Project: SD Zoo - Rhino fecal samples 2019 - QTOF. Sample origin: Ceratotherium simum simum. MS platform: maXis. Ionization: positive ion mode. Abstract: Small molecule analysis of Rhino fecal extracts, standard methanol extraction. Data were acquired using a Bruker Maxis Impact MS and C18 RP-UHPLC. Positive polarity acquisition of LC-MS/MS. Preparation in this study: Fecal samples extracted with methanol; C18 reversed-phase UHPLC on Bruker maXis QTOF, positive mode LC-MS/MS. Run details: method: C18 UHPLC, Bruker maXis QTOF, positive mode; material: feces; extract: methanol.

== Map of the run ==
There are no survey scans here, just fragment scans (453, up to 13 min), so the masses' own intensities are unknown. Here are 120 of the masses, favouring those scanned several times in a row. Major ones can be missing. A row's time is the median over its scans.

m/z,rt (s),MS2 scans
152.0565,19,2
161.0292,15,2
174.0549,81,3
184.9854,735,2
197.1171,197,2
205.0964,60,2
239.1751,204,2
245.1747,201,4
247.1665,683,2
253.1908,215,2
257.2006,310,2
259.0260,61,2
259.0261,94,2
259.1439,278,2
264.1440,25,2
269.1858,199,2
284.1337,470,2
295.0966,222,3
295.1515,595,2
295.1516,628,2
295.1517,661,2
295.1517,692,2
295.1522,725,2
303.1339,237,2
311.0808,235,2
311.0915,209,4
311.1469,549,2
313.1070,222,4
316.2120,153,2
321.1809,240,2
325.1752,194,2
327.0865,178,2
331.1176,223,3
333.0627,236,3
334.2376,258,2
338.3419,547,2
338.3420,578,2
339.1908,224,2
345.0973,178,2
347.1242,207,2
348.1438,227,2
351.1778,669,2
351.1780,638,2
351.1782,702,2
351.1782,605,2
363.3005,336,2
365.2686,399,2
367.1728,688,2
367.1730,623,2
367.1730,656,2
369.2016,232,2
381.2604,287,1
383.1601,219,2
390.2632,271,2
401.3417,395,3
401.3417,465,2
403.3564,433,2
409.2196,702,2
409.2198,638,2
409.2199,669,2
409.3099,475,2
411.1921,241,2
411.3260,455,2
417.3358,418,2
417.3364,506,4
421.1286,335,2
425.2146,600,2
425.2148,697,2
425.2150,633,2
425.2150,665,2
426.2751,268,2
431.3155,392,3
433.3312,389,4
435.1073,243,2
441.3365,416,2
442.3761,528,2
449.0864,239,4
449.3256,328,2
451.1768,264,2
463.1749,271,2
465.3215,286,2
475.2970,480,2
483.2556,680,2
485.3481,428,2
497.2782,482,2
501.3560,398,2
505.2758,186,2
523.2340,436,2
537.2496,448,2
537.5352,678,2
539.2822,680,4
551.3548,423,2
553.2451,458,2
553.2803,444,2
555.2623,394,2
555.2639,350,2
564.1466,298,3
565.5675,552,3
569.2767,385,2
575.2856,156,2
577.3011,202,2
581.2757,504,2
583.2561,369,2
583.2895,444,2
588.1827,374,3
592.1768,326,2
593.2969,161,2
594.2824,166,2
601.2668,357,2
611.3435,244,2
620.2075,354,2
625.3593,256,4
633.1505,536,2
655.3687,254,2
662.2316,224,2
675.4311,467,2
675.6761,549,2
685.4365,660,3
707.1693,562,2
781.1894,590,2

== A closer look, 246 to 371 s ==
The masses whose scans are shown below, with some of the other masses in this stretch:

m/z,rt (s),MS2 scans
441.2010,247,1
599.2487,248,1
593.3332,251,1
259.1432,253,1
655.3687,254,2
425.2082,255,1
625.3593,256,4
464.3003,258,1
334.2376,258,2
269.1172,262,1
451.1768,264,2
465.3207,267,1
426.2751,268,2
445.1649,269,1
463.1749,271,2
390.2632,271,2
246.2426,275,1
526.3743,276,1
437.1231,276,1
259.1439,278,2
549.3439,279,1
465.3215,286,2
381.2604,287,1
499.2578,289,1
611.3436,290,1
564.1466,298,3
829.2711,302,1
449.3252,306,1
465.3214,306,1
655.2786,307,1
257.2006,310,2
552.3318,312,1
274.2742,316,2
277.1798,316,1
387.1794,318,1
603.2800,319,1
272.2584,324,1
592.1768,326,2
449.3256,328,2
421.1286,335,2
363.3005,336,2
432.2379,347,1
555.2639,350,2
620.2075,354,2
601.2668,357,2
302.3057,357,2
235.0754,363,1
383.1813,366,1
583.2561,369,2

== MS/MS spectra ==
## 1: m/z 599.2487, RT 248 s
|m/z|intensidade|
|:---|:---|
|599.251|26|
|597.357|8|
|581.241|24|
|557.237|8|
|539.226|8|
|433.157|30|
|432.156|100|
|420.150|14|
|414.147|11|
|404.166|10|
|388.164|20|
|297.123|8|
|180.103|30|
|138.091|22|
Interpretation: By mass alone: 138.091 C8H12NO+.

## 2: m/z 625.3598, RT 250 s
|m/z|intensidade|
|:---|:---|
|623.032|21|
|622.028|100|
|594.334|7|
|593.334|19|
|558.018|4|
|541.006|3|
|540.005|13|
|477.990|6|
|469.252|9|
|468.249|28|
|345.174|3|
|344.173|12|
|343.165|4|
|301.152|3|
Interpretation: Ion formula C34H49N4O7+; adduct and structure open. A better scan would help confirm this. Much of the strong signal is not assigned to this ion.

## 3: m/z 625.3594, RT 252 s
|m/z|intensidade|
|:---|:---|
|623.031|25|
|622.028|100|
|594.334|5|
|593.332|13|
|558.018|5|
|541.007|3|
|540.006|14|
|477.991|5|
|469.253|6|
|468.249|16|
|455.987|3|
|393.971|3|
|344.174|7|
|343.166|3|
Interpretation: Ion formula C34H49N4O7+; adduct and structure open. A better scan would help confirm this. Much of the strong signal is not assigned to this ion.

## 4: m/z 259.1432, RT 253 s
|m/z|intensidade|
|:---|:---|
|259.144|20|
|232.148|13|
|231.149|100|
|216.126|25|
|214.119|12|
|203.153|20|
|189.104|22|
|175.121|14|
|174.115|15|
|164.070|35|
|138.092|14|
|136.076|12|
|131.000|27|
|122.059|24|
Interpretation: Neutral losses: CO to 231.149. Formula candidates: C15H19N2O2+, score 0.68. Top candidate: [M+H]+ of C15H18N2O2. Under C15H19N2O2+: peaks explained: 231.149 C14H19N2O+, 164.070 C9H10NO2+, 138.092 C8H12NO+, 136.076 C8H10NO+, 122.059 C7H8NO+.

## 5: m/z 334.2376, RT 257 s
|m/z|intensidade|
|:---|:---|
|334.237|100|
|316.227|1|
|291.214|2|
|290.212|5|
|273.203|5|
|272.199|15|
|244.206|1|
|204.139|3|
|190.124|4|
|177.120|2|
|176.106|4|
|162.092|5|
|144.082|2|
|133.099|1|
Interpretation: Ion formula probably C20H32NO3+.

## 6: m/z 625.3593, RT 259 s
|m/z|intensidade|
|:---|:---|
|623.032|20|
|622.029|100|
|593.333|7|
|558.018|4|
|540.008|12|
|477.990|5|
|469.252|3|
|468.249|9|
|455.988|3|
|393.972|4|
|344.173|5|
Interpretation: Ion formula C34H49N4O7+; adduct and structure open. A better scan would help confirm this. Much of the strong signal is not assigned to this ion.

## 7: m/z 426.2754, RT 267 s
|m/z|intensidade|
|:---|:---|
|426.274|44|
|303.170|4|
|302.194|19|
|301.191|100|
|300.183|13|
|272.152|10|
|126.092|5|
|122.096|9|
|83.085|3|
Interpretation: Ion formula probably C25H36N3O3+.
Peak assignments: 122.096 C8H12N+ | 126.092 C7H12NO+ | 300.183 C18H24N2O2+• | 301.191 C18H25N2O2+ | 426.274 C25H36N3O3+ (precursor)

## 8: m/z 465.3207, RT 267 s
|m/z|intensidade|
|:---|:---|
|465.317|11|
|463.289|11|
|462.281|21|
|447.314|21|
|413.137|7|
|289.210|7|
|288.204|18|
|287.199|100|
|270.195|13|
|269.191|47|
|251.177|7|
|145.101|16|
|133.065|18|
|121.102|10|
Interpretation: By mass alone: 145.101 C11H13+, 121.102 C9H13+.

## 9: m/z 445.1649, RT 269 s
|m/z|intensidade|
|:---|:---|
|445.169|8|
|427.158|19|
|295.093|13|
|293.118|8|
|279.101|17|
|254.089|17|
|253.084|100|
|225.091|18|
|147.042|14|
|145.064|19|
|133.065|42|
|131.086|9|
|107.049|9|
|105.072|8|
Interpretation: Ion formula probably C27H25O6+.
Peak assignments: 107.049 C7H7O+ | 131.086 C10H11+ | 133.065 C9H9O+ | 145.064 C10H9O+ | 225.091 C15H13O2+ | 253.084 C16H13O3+ | 279.101 C18H15O3+ | 293.118 C19H17O3+ | 445.169 C27H25O6+ (precursor)

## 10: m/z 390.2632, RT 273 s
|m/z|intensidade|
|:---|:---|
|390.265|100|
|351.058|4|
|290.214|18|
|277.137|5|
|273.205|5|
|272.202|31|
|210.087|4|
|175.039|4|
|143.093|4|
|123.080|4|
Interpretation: Ion formula C23H36NO4+; adduct and structure open. A better scan would help confirm this.
Peak assignments: 123.080 C8H11O+ | 175.039 C10H7O3+ | 272.202 C18H26NO+ | 390.265 C23H36NO4+ (precursor)

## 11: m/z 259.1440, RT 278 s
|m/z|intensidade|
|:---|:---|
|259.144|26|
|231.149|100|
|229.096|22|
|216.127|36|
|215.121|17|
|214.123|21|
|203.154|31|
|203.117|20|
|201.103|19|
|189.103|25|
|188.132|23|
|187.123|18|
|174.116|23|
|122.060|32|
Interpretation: Ion formula probably C15H19N2O2+.
Peak assignments: 122.060 C7H8NO+ | 174.116 C11H14N2+• | 187.123 C12H15N2+ loss of C3H4O2 | 189.103 C11H13N2O+ loss of C4H6O | 201.103 C12H13N2O+ loss of C3H6O | 203.117 C12H15N2O+ loss of C3H4O | 203.154 C13H19N2+ loss of C2O2 | 214.123 C14H16NO+ loss of CH3NO | 229.096 C13H13N2O2+ loss of C2H6 | 231.149 C14H19N2O+ loss of CO | 259.144 C15H19N2O2+ (precursor)

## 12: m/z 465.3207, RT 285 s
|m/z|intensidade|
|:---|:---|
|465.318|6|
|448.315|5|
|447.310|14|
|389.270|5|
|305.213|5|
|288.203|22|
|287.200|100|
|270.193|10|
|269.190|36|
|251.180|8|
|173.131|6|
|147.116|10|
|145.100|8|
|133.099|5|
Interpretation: Ion C27H45O6+, likely [M+H]+ of C27H44O6; structure open. Class: Steroids and steroid derivatives.
Peak assignments: 145.100 C11H13+ | 147.116 C11H15+ | 173.131 C13H17+ | 251.180 C19H23+ | 287.200 C19H27O2+ | 447.310 C27H43O5+ loss of H2O | 465.318 C27H45O6+ (precursor)
Possible structures for C27H44O6 [M+H]+ (probability): atroviolacegenin, CC1C2C(CC3C4CC(O)C5CC(O)C(O)CC5(C)C4CCC32C)OC12CCC(CO)CO2, p=17% | not listed, p=83%

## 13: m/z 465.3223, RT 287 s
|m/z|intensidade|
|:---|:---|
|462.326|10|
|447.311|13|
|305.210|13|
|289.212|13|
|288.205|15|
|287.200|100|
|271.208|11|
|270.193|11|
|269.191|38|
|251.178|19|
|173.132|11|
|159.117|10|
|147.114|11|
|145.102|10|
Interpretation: Neutral losses: H2O to 447.311. By mass alone: 173.132 C13H17+, 159.117 C12H15+.

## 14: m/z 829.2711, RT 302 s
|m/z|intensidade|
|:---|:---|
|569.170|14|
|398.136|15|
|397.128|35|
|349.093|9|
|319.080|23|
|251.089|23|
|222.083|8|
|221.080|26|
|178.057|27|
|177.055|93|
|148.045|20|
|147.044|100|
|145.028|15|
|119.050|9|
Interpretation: Ion formula C44H45O16+; adduct and structure open.
Peak assignments: 145.028 C9H5O2+ | 147.044 C9H7O2+ | 221.080 C12H13O4+ | 319.080 C16H15O7+ | 397.128 C22H21O7+ | 398.136 C22H22O7+•

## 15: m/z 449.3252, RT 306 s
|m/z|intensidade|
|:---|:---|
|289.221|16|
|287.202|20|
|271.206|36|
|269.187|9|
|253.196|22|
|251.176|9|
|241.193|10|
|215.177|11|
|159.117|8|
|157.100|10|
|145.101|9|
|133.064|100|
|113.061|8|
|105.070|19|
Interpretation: Ion formula probably C27H45O5+.
Peak assignments: 105.070 C8H9+ | 133.064 C9H9O+ | 145.101 C11H13+ | 157.100 C12H13+ | 159.117 C12H15+ | 241.193 C18H25+ | 271.206 C19H27O+
Possible structures for C27H44O5 [M+H]+ (probability): CC1C2C(CC3C4CCC5CC(O)CC(O)C5(C)C4CCC32C)OC12CCC(C)(O)CO2, p=7% | Asperagenin, CC1C2C(CC3C4CC(O)C5CC(O)CCC5(C)C4CCC32C)OC12CCC(C)(O)CO2, p=5% | CC1CCC2(OC1)OC1CC3C4CCC5CC(O)CCC5(C)C4C(O)C(O)C3(C)C1C2C, p=5% | Paniculogenin, CC1COC2(OC3CC4C5CC(O)C6CC(O)CCC6(C)C5CCC4(C)C3C2C)C(O)C1, p=4% | not listed, p=79%

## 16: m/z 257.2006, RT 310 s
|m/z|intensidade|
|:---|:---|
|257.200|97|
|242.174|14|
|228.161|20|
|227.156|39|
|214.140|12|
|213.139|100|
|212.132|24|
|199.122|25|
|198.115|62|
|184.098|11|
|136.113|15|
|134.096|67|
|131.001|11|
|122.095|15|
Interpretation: Tentatively CCC1=C(C)C(=Cc2[nH]c(C)c(CC)c2C)N=C1C or a related isomer (C17H24N2, [M+H]+).
Peak assignments: 122.095 C8H12N+ | 134.096 C9H12N+ | 199.122 C13H15N2+ loss of C4H10 | 213.139 C14H17N2+ loss of C3H8 | 228.161 C15H20N2+• | 257.200 C17H25N2+ (precursor)
Possible structures for C17H24N2 [M+H]+ (probability): CCC1=C(C)C(=Cc2[nH]c(C)c(CC)c2C)N=C1C, p=31% | CCC1=C(C)C(C)=NC1=Cc1[nH]c(C)c(CC)c1C, p=14% | CCC1=C(CC)C(=Cc2[nH]cc(CC)c2CC)N=C1, p=6% | CCC1=C(C)C(C)=NC1=Cc1[nH]c(C)c(C)c1CC, p=4% | not listed, p=45%

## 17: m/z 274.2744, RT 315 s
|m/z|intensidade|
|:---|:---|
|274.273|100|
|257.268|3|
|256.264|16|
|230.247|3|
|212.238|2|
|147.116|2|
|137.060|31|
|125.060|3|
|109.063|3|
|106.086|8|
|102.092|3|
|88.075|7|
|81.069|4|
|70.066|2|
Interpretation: Ion formula C16H36NO2+; adduct and structure open.
Peak assignments: 81.069 C6H9+ | 230.247 C14H32NO+ loss of C2H4O | 256.264 C16H34NO+ loss of H2O | 274.273 C16H36NO2+ (precursor)

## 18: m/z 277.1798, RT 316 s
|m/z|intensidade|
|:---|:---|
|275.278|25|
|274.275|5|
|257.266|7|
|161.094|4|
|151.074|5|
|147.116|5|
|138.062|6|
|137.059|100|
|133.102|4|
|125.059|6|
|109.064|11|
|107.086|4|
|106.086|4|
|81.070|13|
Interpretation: Ion formula C17H25O3+; adduct and structure open.
Peak assignments: 81.070 C6H9+ | 109.064 C7H9O+ | 125.059 C7H9O2+ | 133.102 C10H13+ | 137.059 C8H9O2+ | 147.116 C11H15+ | 151.074 C9H11O2+

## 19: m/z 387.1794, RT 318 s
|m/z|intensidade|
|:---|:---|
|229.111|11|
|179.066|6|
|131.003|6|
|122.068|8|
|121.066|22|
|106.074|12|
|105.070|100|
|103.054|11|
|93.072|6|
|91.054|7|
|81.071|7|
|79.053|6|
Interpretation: Ion formula probably C22H27O6+. A better scan would help confirm this.
Peak assignments: 79.053 C6H7+ | 81.071 C6H9+ | 91.054 C7H7+ | 103.054 C8H7+ | 105.070 C8H9+
Possible structures for C22H26O6 [M+H]+ (probability): Cc1ccc(C2OC3COC(c4ccc(C)cc4)OC3C(C(O)CO)O2)cc1, p=27% | Cc1cccc(C2OC3COC(c4cccc(C)c4)OC3C(C(O)CO)O2)c1, p=4% | CC(=O)OCCC=CC=CC=CCCc1ccc(OC(C)=O)c(OC(C)=O)c1, p=3% | not listed, p=66%

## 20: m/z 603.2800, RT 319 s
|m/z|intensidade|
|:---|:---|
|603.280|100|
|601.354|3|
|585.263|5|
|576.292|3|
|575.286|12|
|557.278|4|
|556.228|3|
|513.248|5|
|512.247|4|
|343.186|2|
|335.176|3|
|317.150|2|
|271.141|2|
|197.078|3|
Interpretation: Ion formula probably C33H39N4O7+.
Peak assignments: 317.150 C17H21N2O4+ | 335.176 C21H23N2O2+ | 343.186 C16H27N2O6+ | 513.248 C30H33N4O4+ loss of C3H6O3 | 556.228 C31H32N4O6+• | 557.278 C32H37N4O5+ loss of CH2O2 | 575.286 C32H39N4O6+ loss of CO | 603.280 C33H39N4O7+ (precursor)

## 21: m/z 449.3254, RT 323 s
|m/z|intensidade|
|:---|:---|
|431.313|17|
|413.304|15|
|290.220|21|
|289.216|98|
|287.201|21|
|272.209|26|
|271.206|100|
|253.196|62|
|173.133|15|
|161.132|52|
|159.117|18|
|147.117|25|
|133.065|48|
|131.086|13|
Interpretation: Ion C27H45O5+, likely [M+H]+ of C27H44O5; structure open.
Peak assignments: 131.086 C10H11+ | 133.065 C9H9O+ | 147.117 C11H15+ | 159.117 C12H15+ | 161.132 C12H17+ | 173.133 C13H17+ | 271.206 C19H27O+ | 287.201 C19H27O2+ | 289.216 C19H29O2+ | 413.304 C27H41O3+ loss of 2 H2O | 431.313 C27H43O4+ loss of H2O
Possible structures for C27H44O5 [M+H]+ (probability): Paniculogenin, CC1COC2(OC3CC4C5CC(O)C6CC(O)CCC6(C)C5CCC4(C)C3C2C)C(O)C1, p=9% | CC1C2C(CC3C4CCC5CC(O)CC(O)C5(C)C4CCC32C)OC12CCC(C)(O)CO2, p=5% | Asperagenin, CC1C2C(CC3C4CC(O)C5CC(O)CCC5(C)C4CCC32C)OC12CCC(C)(O)CO2, p=3% | not listed, p=83%

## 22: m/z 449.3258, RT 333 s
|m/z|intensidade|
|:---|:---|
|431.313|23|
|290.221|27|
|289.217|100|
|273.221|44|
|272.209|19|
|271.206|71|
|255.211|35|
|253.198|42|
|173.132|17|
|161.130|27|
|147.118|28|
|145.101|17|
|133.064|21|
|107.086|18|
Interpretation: Ion formula C27H45O5+; adduct and structure open.
Peak assignments: 107.086 C8H11+ | 133.064 C9H9O+ | 145.101 C11H13+ | 173.132 C13H17+ | 255.211 C19H27+ | 271.206 C19H27O+ | 273.221 C19H29O+ | 289.217 C19H29O2+ | 431.313 C27H43O4+ loss of H2O

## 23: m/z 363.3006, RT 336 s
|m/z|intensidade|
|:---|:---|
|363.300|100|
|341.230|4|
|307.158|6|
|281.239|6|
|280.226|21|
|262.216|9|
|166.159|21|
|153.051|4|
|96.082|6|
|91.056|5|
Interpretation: Ion formula probably C22H39N2O2+.
Peak assignments: 166.159 C11H20N+ | 262.216 C17H28NO+ | 280.226 C17H30NO2+ loss of C5H9N | 363.300 C22H39N2O2+ (precursor)

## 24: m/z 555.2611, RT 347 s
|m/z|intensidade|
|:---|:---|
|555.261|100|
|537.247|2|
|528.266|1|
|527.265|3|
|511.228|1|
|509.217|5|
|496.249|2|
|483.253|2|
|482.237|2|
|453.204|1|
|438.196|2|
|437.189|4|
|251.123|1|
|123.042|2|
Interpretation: Neutral losses: CO to 527.265, C2H6O to 509.217.

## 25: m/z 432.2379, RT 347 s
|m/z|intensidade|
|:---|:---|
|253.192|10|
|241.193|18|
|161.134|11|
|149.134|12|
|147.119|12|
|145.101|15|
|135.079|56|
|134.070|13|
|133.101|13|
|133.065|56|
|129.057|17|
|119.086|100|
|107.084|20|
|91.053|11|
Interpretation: Ion formula C24H34NO6+; adduct and structure open.
Peak assignments: 91.053 C7H7+ | 119.086 C9H11+ | 129.057 C9H7N+• | 133.065 C9H9O+ | 133.101 C10H13+ | 145.101 C11H13+ | 241.193 C18H25+

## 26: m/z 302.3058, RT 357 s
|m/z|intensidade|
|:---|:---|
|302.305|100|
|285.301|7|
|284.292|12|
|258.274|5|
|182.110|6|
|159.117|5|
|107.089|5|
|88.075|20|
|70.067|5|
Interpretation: Ion C18H40NO2+, likely [M+H]+ of C18H39NO2; structure open.

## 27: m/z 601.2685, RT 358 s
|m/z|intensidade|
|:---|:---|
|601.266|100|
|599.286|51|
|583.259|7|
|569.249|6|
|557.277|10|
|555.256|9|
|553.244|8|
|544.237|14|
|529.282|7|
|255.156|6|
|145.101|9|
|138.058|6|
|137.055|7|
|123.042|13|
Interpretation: Neutral losses: H2O to 583.259, CO2 to 557.277. By mass alone: 145.101 C11H13+.

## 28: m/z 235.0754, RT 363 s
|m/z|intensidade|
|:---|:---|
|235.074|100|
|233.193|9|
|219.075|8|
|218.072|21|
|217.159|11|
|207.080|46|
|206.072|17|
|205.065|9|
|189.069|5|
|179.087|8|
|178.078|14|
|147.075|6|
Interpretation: Ion formula C16H11O2+; adduct and structure open.
Peak assignments: 178.078 C14H10+• | 189.069 C15H9+ loss of CH2O2 | 205.065 C15H9O+ loss of CH2O | 206.072 C15H10O+• | 207.080 C15H11O+ loss of CO | 218.072 C16H10O+• | 235.074 C16H11O2+ (precursor)

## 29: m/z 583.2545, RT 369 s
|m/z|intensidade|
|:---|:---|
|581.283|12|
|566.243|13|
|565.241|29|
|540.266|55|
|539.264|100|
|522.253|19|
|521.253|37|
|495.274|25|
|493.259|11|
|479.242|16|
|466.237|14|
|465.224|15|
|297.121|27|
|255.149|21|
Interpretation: Ion formula probably C33H35N4O6+. Class: Tetrapyrroles and derivatives.
Peak assignments: 255.149 C16H19N2O+ | 297.121 C17H17N2O3+ | 466.237 C31H32NO3+ | 493.259 C31H33N4O2+ loss of C2H2O4 | 495.274 C31H35N4O2+ loss of C2O4 | 521.253 C32H33N4O3+ loss of CH2O3 | 539.264 C32H35N4O4+ loss of CO2 | 565.241 C33H33N4O5+ loss of H2O
Possible structures for C33H34N4O6 [M+H]+ (probability): C=Cc1c(C)c2cc3nc(c(CC(=O)O)c4nc(cc5[nH]c(cc1[nH]2)c(C)c5CC)C(C)=C4C(=O)O)C(CCC(=O)O)C3, p=6% | C=Cc1c(C)c2cc3nc(c(CC(=O)O)c4nc(cc5[nH]c(cc5CC)cc1[nH]2)C(C)=C4C(=O)O)C(CCC(=O)O)C3C, p=5% | C=Cc1c(C)c2cc3nc(c(CC(=O)O)c4[nH]c(cc5nc(cc1[nH]2)C(C)=C5CC)c(C)c4C(=O)O)C(CCC(=O)O)C3, p=4% | not listed, p=85%

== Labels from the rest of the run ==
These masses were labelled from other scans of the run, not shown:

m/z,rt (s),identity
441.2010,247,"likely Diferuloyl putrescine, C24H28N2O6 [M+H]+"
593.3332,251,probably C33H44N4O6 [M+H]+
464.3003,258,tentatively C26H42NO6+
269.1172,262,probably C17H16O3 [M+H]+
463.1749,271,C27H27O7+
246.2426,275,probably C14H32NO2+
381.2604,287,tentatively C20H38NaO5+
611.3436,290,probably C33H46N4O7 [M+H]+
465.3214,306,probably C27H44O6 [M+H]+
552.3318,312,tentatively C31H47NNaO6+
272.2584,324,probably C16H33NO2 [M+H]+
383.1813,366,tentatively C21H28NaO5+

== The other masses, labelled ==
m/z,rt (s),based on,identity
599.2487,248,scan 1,unlabelled
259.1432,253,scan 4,unlabelled
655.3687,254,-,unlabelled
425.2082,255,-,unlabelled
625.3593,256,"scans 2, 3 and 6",probably C34H49N4O7+ (the spectrum may be mixed)
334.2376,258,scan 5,tentatively C20H32NO3+
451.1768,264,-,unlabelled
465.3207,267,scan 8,unlabelled
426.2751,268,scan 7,tentatively C25H36N3O3+
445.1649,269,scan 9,tentatively C27H25O6+
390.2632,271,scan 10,probably C23H36NO4+
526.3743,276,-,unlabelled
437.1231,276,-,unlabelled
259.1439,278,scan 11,tentatively C15H19N2O2+
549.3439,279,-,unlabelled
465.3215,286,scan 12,probably C27H44O6 [M+H]+
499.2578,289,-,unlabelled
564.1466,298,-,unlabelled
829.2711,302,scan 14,C44H45O16+
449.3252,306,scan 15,tentatively C27H45O5+
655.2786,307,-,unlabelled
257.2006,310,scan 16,"tentatively CCC1=C(C)C(=Cc2[nH]c(C)c(CC)c2C)N=C1C or an isomer, C17H24N2 [M+H]+"
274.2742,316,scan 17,C16H36NO2+
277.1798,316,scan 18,C17H25O3+
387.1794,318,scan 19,tentatively C22H27O6+
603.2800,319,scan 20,tentatively C33H39N4O7+
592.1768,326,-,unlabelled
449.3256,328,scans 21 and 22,probably C27H44O5 [M+H]+
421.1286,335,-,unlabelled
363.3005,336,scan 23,tentatively C22H39N2O2+
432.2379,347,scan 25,C24H34NO6+
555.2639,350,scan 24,unlabelled
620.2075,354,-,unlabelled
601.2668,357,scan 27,unlabelled
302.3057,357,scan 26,probably C18H39NO2 [M+H]+
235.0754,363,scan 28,C16H11O2+
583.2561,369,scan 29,tentatively C33H35N4O6+